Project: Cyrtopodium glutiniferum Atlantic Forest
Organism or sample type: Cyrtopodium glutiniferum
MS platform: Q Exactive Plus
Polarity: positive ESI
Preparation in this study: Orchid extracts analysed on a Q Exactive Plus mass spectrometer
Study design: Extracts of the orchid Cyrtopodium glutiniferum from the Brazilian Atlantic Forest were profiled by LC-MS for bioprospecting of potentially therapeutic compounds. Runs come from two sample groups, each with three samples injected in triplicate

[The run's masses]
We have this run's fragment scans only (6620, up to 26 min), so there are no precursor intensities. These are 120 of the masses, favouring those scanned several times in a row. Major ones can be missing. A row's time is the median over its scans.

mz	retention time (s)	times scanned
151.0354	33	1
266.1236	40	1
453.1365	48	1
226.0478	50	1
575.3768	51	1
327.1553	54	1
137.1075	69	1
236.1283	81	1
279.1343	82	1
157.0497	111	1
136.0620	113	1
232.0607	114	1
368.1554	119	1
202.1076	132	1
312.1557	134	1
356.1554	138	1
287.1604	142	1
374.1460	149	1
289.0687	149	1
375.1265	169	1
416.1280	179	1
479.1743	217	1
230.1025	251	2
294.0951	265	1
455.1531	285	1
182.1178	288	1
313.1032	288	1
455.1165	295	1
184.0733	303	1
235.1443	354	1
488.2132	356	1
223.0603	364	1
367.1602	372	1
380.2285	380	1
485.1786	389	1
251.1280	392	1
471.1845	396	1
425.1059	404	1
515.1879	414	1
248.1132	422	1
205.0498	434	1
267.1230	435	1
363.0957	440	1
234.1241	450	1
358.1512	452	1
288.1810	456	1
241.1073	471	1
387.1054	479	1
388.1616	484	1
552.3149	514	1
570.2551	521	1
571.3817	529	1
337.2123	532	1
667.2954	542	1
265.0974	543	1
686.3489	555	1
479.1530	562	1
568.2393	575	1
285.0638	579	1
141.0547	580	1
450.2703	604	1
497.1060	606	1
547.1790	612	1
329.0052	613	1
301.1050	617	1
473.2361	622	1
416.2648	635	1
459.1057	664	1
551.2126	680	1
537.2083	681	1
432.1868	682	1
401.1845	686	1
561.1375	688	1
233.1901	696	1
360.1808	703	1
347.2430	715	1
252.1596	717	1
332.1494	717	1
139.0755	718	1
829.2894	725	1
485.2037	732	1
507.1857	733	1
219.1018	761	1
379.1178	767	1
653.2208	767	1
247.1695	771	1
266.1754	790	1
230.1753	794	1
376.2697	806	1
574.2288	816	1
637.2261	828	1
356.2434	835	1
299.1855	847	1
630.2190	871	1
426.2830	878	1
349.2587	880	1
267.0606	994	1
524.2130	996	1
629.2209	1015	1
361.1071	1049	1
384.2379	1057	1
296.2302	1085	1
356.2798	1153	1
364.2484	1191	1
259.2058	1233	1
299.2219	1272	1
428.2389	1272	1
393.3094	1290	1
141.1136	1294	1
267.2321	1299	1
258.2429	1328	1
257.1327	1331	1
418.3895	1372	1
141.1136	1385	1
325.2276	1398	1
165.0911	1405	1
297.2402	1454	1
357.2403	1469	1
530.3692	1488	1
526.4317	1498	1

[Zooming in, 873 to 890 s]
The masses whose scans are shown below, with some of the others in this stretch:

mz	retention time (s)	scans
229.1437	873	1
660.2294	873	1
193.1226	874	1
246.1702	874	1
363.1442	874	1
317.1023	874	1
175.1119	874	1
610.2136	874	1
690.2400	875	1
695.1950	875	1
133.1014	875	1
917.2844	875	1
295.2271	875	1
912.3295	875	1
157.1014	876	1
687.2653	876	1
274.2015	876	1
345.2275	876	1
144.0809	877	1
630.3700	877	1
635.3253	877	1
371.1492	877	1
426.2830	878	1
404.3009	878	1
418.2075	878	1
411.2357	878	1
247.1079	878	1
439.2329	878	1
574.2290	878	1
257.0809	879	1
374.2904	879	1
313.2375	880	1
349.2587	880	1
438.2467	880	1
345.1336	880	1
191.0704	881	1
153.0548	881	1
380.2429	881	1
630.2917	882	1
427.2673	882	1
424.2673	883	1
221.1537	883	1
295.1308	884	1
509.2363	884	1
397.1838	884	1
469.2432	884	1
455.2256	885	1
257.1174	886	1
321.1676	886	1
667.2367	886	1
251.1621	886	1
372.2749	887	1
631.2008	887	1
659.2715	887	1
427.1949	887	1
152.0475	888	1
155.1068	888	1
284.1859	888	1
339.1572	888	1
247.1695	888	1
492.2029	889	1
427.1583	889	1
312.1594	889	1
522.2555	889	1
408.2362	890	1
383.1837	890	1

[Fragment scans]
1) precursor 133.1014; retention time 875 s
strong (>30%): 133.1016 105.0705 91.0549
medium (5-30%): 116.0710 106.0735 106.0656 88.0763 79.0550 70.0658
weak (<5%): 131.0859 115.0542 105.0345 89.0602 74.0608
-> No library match. Formula: undetermined. Losses from the precursor: C2H4 to 105.0705, C3H6 to 91.0549. By mass alone: 105.0705 C8H9+, 91.0549 C7H7+, 79.0550 C6H7+. Often a marker: 91.0549 (benzyl or tropylium); isomers are possible.

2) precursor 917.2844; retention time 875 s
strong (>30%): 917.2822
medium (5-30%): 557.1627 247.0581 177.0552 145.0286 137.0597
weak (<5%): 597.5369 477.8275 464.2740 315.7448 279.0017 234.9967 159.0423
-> C45H50NaO19+; most likely C45H50O19 as [M+Na]+. No structure assigned. Another ion of the same compound would help confirm this. Confidence 0.89.

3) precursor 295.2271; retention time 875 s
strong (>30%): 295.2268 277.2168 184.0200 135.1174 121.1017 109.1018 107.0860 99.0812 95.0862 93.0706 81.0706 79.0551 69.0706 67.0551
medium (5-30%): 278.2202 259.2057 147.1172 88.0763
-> The ion is C18H31O3+. Confidence 1.00.

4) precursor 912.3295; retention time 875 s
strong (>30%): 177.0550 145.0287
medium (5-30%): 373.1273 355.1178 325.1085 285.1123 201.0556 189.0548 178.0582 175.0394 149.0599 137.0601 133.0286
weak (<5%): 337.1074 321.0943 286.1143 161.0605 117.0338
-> Elutes with scan 2, and together they fit one molecule, C45H50O19, as [M+Na]+ there and [M+NH4]+ here. So this ion is probably C45H54NO19+.

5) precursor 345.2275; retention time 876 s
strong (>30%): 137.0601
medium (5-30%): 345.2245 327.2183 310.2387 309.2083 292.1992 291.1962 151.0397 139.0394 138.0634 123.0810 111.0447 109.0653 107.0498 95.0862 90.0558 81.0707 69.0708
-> Fragments: 291.1962 C18H27O3+, 139.0394 C7H7O3+, 137.0601 C8H9O2+, 107.0498 C7H7O+. C18H33O6+; most likely C18H32O6 as [M+H]+. No structure assigned. Confidence 0.88.
Structure candidates for C18H32O6 [M+H]+, most likely first: FA 18:2+4O, CCC(O)C1CC(O)C(C=CC(O)CCCCCCCC(=O)O)O1: 6% | delta14-10-PhytoF, CCC(O)C=CC1OC(C(O)CCCCCCCC(=O)O)CC1O: 5% | delta14-9-PhytoF, CCC(O)C=CC(O)C1CC(O)C(CCCCCCCC(=O)O)O1: 4% | something else: 85%

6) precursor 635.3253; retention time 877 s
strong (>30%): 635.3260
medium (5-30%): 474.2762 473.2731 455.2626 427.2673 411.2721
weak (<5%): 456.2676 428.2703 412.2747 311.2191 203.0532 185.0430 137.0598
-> C28H52NaO14+; most likely C28H52O14 as [M+Na]+. No structure assigned. Confidence 0.96.
Structure candidates for C28H52O14 [M+Na]+, most likely first: CC(CCCCCCCCCCCC(CC(=O)O)OC1OC(CO)C(O)C(O)C1O)OC1OC(CO)C(O)C(O)C1O (in silico): 6% | O=C(O)C(O)CCCCCCCCCCCCCCOC1OC(CO)C(OC2OC(CO)C(O)C(O)C2O)C(O)C1O: 5% | O=C(O)CCCCCCCCCCCCCC(O)COC1OC(CO)C(OC2OC(CO)C(O)C(O)C2O)C(O)C1O: 4% | something else: 85%

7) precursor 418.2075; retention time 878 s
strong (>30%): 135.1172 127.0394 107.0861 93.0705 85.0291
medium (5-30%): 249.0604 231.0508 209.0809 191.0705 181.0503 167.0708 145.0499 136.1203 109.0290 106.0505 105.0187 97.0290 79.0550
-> Assigned product ions: 135.1172 C10H15+, 107.0861 C8H11+. C19H32NO9+; most likely C19H28O9 as [M+NH4]+. No structure assigned. Confidence 0.95. Likely class: Prenol lipids.

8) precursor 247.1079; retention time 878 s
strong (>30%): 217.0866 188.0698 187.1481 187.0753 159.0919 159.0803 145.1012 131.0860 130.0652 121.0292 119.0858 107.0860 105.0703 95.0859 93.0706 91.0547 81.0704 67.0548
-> Best ion formula, uncertain: C13H15N2O3+. Confidence 0.85.

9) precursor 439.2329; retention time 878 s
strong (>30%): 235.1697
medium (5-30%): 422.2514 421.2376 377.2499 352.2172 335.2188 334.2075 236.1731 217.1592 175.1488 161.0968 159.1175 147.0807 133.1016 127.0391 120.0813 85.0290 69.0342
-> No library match. Formula: undetermined. By mass alone: 147.0807 C10H11O+, 133.1016 C10H13+, 127.0391 C6H7O3+, 85.0290 C4H5O2+, 69.0342 C4H5O+.

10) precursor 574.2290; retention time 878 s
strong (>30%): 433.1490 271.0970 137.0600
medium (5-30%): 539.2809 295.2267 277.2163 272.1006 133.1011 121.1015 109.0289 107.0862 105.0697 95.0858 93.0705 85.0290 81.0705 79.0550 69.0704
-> C29H36NO11+; most likely C29H32O11 as [M+NH4]+. No structure assigned. This scan alone may not settle the call. Confidence 0.90.

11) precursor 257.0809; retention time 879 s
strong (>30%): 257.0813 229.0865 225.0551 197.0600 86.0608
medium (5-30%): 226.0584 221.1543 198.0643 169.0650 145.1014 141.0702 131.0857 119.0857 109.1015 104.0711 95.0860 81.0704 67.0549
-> Best ion formula, uncertain: C15H13O4+. Confidence 0.90.

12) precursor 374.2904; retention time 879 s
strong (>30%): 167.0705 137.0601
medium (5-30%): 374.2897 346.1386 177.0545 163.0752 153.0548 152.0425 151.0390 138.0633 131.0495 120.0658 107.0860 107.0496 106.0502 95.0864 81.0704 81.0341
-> Best ion formula, uncertain: C20H40NO5+. Confidence 0.60.

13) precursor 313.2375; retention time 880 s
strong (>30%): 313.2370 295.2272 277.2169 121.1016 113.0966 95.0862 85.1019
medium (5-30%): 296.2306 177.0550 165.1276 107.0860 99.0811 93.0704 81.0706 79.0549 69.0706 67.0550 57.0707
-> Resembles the [M+H-H2O]+ spectrum of FA 18:1;O2 (m/z 297.2424); the precursor differs by +O. Ion formula C18H33O4+. Reads as an extra oxygen (hydroxylated or oxidized form). The link is tentative.

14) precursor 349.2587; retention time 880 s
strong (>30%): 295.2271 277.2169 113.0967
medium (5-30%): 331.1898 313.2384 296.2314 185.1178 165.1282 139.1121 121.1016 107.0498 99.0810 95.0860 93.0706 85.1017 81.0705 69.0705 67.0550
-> C18H37O6+; most likely C18H36O6 as [M+H]+. No structure assigned. Confidence 0.98.

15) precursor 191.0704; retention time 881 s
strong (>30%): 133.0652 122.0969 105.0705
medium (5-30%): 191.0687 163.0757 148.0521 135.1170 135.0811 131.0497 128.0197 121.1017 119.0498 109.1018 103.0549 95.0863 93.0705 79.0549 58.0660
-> Fragment formulas: 163.0757 C10H11O2+, 133.0652 C9H9O+, 131.0497 C9H7O+, 119.0498 C8H7O+, 105.0705 C8H9+, 103.0549 C8H7+. The ion is C11H11O3+. Confidence 1.00.

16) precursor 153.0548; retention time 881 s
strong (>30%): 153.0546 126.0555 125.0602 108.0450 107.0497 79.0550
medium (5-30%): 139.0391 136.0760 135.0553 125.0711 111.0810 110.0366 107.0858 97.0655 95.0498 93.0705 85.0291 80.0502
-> The ion is C8H9O3+. Confidence 1.00.
Structure candidates for C8H8O3 [M+H]+, most likely first: Tetrahydrophthalic anhydride, O=C1OC(=O)C2CC=CCC12: 7% | 3a,4,5,7a-tetrahydro-2-benzofuran-1,3-dione, O=C1OC(=O)C2CCC=CC12: 4% | something else: 89%

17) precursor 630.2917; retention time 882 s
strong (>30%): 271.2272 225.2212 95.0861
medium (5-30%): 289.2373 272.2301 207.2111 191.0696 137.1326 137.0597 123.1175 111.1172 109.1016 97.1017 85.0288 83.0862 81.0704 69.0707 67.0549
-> Best ion formula, uncertain: C33H44NO11+. Confidence 0.51.

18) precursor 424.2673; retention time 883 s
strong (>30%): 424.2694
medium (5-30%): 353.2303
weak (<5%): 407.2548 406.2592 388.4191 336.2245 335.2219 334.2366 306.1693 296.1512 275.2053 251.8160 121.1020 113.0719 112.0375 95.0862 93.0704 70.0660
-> C21H39NNaO6+; most likely C21H39NO6 as [M+Na]+. No structure assigned. Confidence 0.92.

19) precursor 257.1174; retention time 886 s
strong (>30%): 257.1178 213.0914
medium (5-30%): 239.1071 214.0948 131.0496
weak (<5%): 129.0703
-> The ion is C16H17O3+. Confidence 1.00.

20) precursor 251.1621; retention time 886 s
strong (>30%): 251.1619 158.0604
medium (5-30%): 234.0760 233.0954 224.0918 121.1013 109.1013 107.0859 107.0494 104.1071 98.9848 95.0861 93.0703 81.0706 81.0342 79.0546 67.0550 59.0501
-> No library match. Formula: undetermined. By mass alone: 109.1013 C8H13+, 104.1071 C5H14NO+, 95.0861 C7H11+, 81.0706 C6H9+.

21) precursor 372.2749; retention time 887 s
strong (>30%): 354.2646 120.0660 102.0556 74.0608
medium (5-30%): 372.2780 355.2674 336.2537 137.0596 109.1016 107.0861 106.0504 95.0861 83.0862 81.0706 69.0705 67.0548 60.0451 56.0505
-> Fragments: 354.2646 C20H36NO4+, 120.0660 C4H10NO3+, 102.0556 C4H8NO2+, 74.0608 C3H8NO+. Tentatively (3-oxohexadecanoyl)homoserine, CCCCCCCCCCCCCC(=O)CC(=O)NC(CCO)C(=O)O or a related isomer (C20H37NO5, [M+H]+). Confidence 0.51. Likely class: Carboxylic acids and derivatives.

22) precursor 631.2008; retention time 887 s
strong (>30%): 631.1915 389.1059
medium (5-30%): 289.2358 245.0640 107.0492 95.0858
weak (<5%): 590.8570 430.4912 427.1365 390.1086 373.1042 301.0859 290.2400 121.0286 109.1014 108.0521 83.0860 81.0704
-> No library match. Formula: undetermined. By mass alone: 121.0286 C7H5O2+, 109.1014 C8H13+, 107.0492 C7H7O+, 95.0858 C7H11+.

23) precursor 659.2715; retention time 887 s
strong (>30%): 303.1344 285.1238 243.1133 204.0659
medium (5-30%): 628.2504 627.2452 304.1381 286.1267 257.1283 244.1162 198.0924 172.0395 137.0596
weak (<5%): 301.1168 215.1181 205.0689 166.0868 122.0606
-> C35H39N4O9+; most likely C35H38N4O9 as [M+H]+. No structure assigned. Confidence 0.93. Likely class: Tetrapyrroles and derivatives.
Structure candidates for C35H38N4O9 [M+H]+, most likely first: COC(=O)C1C(=O)c2c([nH]c(Cc3[nH]c(C=O)c(C)c3CCO)c2C)C1c1[nH]c(C=C2NC(=O)C(C3CO3)=C2C)c(C)c1CCC(=O)O (in silico): 10% | something else: 90%

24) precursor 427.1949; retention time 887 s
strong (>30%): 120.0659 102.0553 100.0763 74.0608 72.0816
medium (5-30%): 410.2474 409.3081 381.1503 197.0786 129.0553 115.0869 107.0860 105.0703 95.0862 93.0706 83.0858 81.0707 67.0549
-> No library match. Formula: undetermined. By mass alone: 120.0659 C4H10NO3+, 107.0860 C8H11+, 102.0553 C4H8NO2+, 100.0763 C5H10NO+, 74.0608 C3H8NO+.

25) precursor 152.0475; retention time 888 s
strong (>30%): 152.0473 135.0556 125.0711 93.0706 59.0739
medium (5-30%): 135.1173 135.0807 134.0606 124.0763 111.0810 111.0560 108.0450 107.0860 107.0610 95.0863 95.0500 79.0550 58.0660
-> Best ion formula, uncertain: C6H11KNO+. Another ion of the same compound would help confirm this.

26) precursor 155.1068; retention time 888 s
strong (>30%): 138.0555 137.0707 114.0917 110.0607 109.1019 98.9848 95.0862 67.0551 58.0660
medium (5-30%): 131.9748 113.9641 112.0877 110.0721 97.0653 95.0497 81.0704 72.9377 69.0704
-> Assigned product ions: 95.0862 C7H11+, 67.0551 C5H7+. C9H15O2+; most likely C9H14O2 as [M+H]+. No structure assigned. Some main peaks are unassigned, so the spectrum may be mixed.

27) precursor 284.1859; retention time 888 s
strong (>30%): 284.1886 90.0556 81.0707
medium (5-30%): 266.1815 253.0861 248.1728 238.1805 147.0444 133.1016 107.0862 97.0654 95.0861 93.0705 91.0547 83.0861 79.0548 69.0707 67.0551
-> The ion is C15H26NO4+. Confidence 1.00. Likely class: Carboxylic acids and derivatives.

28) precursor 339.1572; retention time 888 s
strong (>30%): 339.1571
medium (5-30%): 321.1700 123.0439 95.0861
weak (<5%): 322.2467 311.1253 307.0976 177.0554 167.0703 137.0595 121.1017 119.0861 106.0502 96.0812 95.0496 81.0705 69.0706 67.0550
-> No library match. Formula: undetermined. By mass alone: 106.0502 C3H8NO3+, 96.0812 C6H10N+, 95.0861 C7H11+, 95.0496 C6H7O+, 81.0705 C6H9+.

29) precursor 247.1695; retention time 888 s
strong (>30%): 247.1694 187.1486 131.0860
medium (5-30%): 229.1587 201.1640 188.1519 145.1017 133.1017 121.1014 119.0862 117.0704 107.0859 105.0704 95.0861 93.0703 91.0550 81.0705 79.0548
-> Assigned product ions: 187.1486 C14H19+, 131.0860 C10H11+. The ion is C16H23O2+. Confidence 1.00.

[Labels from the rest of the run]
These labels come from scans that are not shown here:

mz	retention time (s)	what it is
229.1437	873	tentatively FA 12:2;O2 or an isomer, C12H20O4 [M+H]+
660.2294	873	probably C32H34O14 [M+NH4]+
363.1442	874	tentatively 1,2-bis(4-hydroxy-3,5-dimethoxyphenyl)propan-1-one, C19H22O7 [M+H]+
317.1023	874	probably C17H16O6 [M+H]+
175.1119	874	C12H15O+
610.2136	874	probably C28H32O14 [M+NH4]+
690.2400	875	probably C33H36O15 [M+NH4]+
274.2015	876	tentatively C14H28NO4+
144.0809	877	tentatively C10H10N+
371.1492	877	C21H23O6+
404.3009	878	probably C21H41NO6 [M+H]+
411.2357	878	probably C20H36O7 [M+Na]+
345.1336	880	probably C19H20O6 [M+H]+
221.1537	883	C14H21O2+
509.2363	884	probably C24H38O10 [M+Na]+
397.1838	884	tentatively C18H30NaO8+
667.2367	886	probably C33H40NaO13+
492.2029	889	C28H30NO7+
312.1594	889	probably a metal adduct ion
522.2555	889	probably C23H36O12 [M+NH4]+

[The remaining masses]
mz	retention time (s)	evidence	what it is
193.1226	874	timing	probably [M+H-2H2O]+ of the molecule that gives 229.1437 (tentatively FA 12:2;O2 or an isomer)
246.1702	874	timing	probably [M+NH4]+ of the molecule that gives 229.1437 (tentatively FA 12:2;O2 or an isomer)
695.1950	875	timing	probably [M+Na]+ of the molecule that gives 690.2400 (C33H36O15)
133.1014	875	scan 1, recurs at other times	not assigned (perhaps background, or a peak's tail)
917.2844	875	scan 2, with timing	probably [M+Na]+ of the molecule that gives 912.3295 (C45H50O19)
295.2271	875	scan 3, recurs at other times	C18H31O3+ (perhaps background, or a peak's tail)
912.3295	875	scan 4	probably C45H50O19 [M+NH4]+
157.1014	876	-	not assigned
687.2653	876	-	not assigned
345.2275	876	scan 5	probably C18H32O6 [M+H]+
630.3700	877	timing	probably [M+NH4]+ of the molecule that gives 635.3253 (C28H52O14)
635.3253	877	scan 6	probably C28H52O14 [M+Na]+
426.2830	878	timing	probably [M+Na]+ of the molecule that gives 404.3009 (C21H41NO6)
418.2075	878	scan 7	probably C19H28O9 [M+NH4]+
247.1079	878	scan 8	tentatively C13H15N2O3+
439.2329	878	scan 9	not assigned
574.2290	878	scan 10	probably C29H32O11 [M+NH4]+
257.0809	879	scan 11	tentatively C15H13O4+
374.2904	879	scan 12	tentatively C20H40NO5+
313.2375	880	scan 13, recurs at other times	C18H33O4+ (perhaps background, or a peak's tail)
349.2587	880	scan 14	probably C18H36O6 [M+H]+
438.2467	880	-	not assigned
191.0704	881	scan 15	C11H11O3+
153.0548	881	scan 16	C8H9O3+
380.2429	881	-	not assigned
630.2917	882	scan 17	tentatively C33H44NO11+
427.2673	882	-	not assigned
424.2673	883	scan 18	probably C21H39NO6 [M+Na]+
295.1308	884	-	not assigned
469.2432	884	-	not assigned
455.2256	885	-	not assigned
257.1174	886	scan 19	C16H17O3+
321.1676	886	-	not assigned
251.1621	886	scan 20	not assigned
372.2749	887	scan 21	tentatively (3-oxohexadecanoyl)homoserine or an isomer, C20H37NO5 [M+H]+
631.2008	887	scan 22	not assigned
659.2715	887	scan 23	probably C35H38N4O9 [M+H]+
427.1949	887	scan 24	not assigned
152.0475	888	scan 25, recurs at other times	tentatively C6H11KNO+ (perhaps background, or a peak's tail)
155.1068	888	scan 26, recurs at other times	probably C9H14O2 [M+H]+ (the spectrum may be mixed) (perhaps background, or a peak's tail)
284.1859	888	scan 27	C15H26NO4+
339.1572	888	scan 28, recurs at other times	not assigned (perhaps background, or a peak's tail)
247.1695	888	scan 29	C16H23O2+
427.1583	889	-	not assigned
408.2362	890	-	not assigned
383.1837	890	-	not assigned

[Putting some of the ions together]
- At 873 s, 3 masses probably come from one molecule, tentatively FA 12:2;O2 or an isomer (C12H20O4): 229.1437 [M+H]+, 246.1702 [M+NH4]+ and 193.1226 [M+H-2H2O]+.
- At 875 s, 2 masses probably come from one molecule, C33H36O15: 690.2400 [M+NH4]+ and 695.1950 [M+Na]+.
- At 875 s, 2 masses probably come from one molecule, C45H50O19: 912.3295 [M+NH4]+ and 917.2844 [M+Na]+.
- At 877 s, 2 masses probably come from one molecule, C28H52O14: 635.3253 [M+Na]+ and 630.3700 [M+NH4]+.
- At 878 s, 2 masses probably come from one molecule, C21H41NO6: 404.3009 [M+H]+ and 426.2830 [M+Na]+.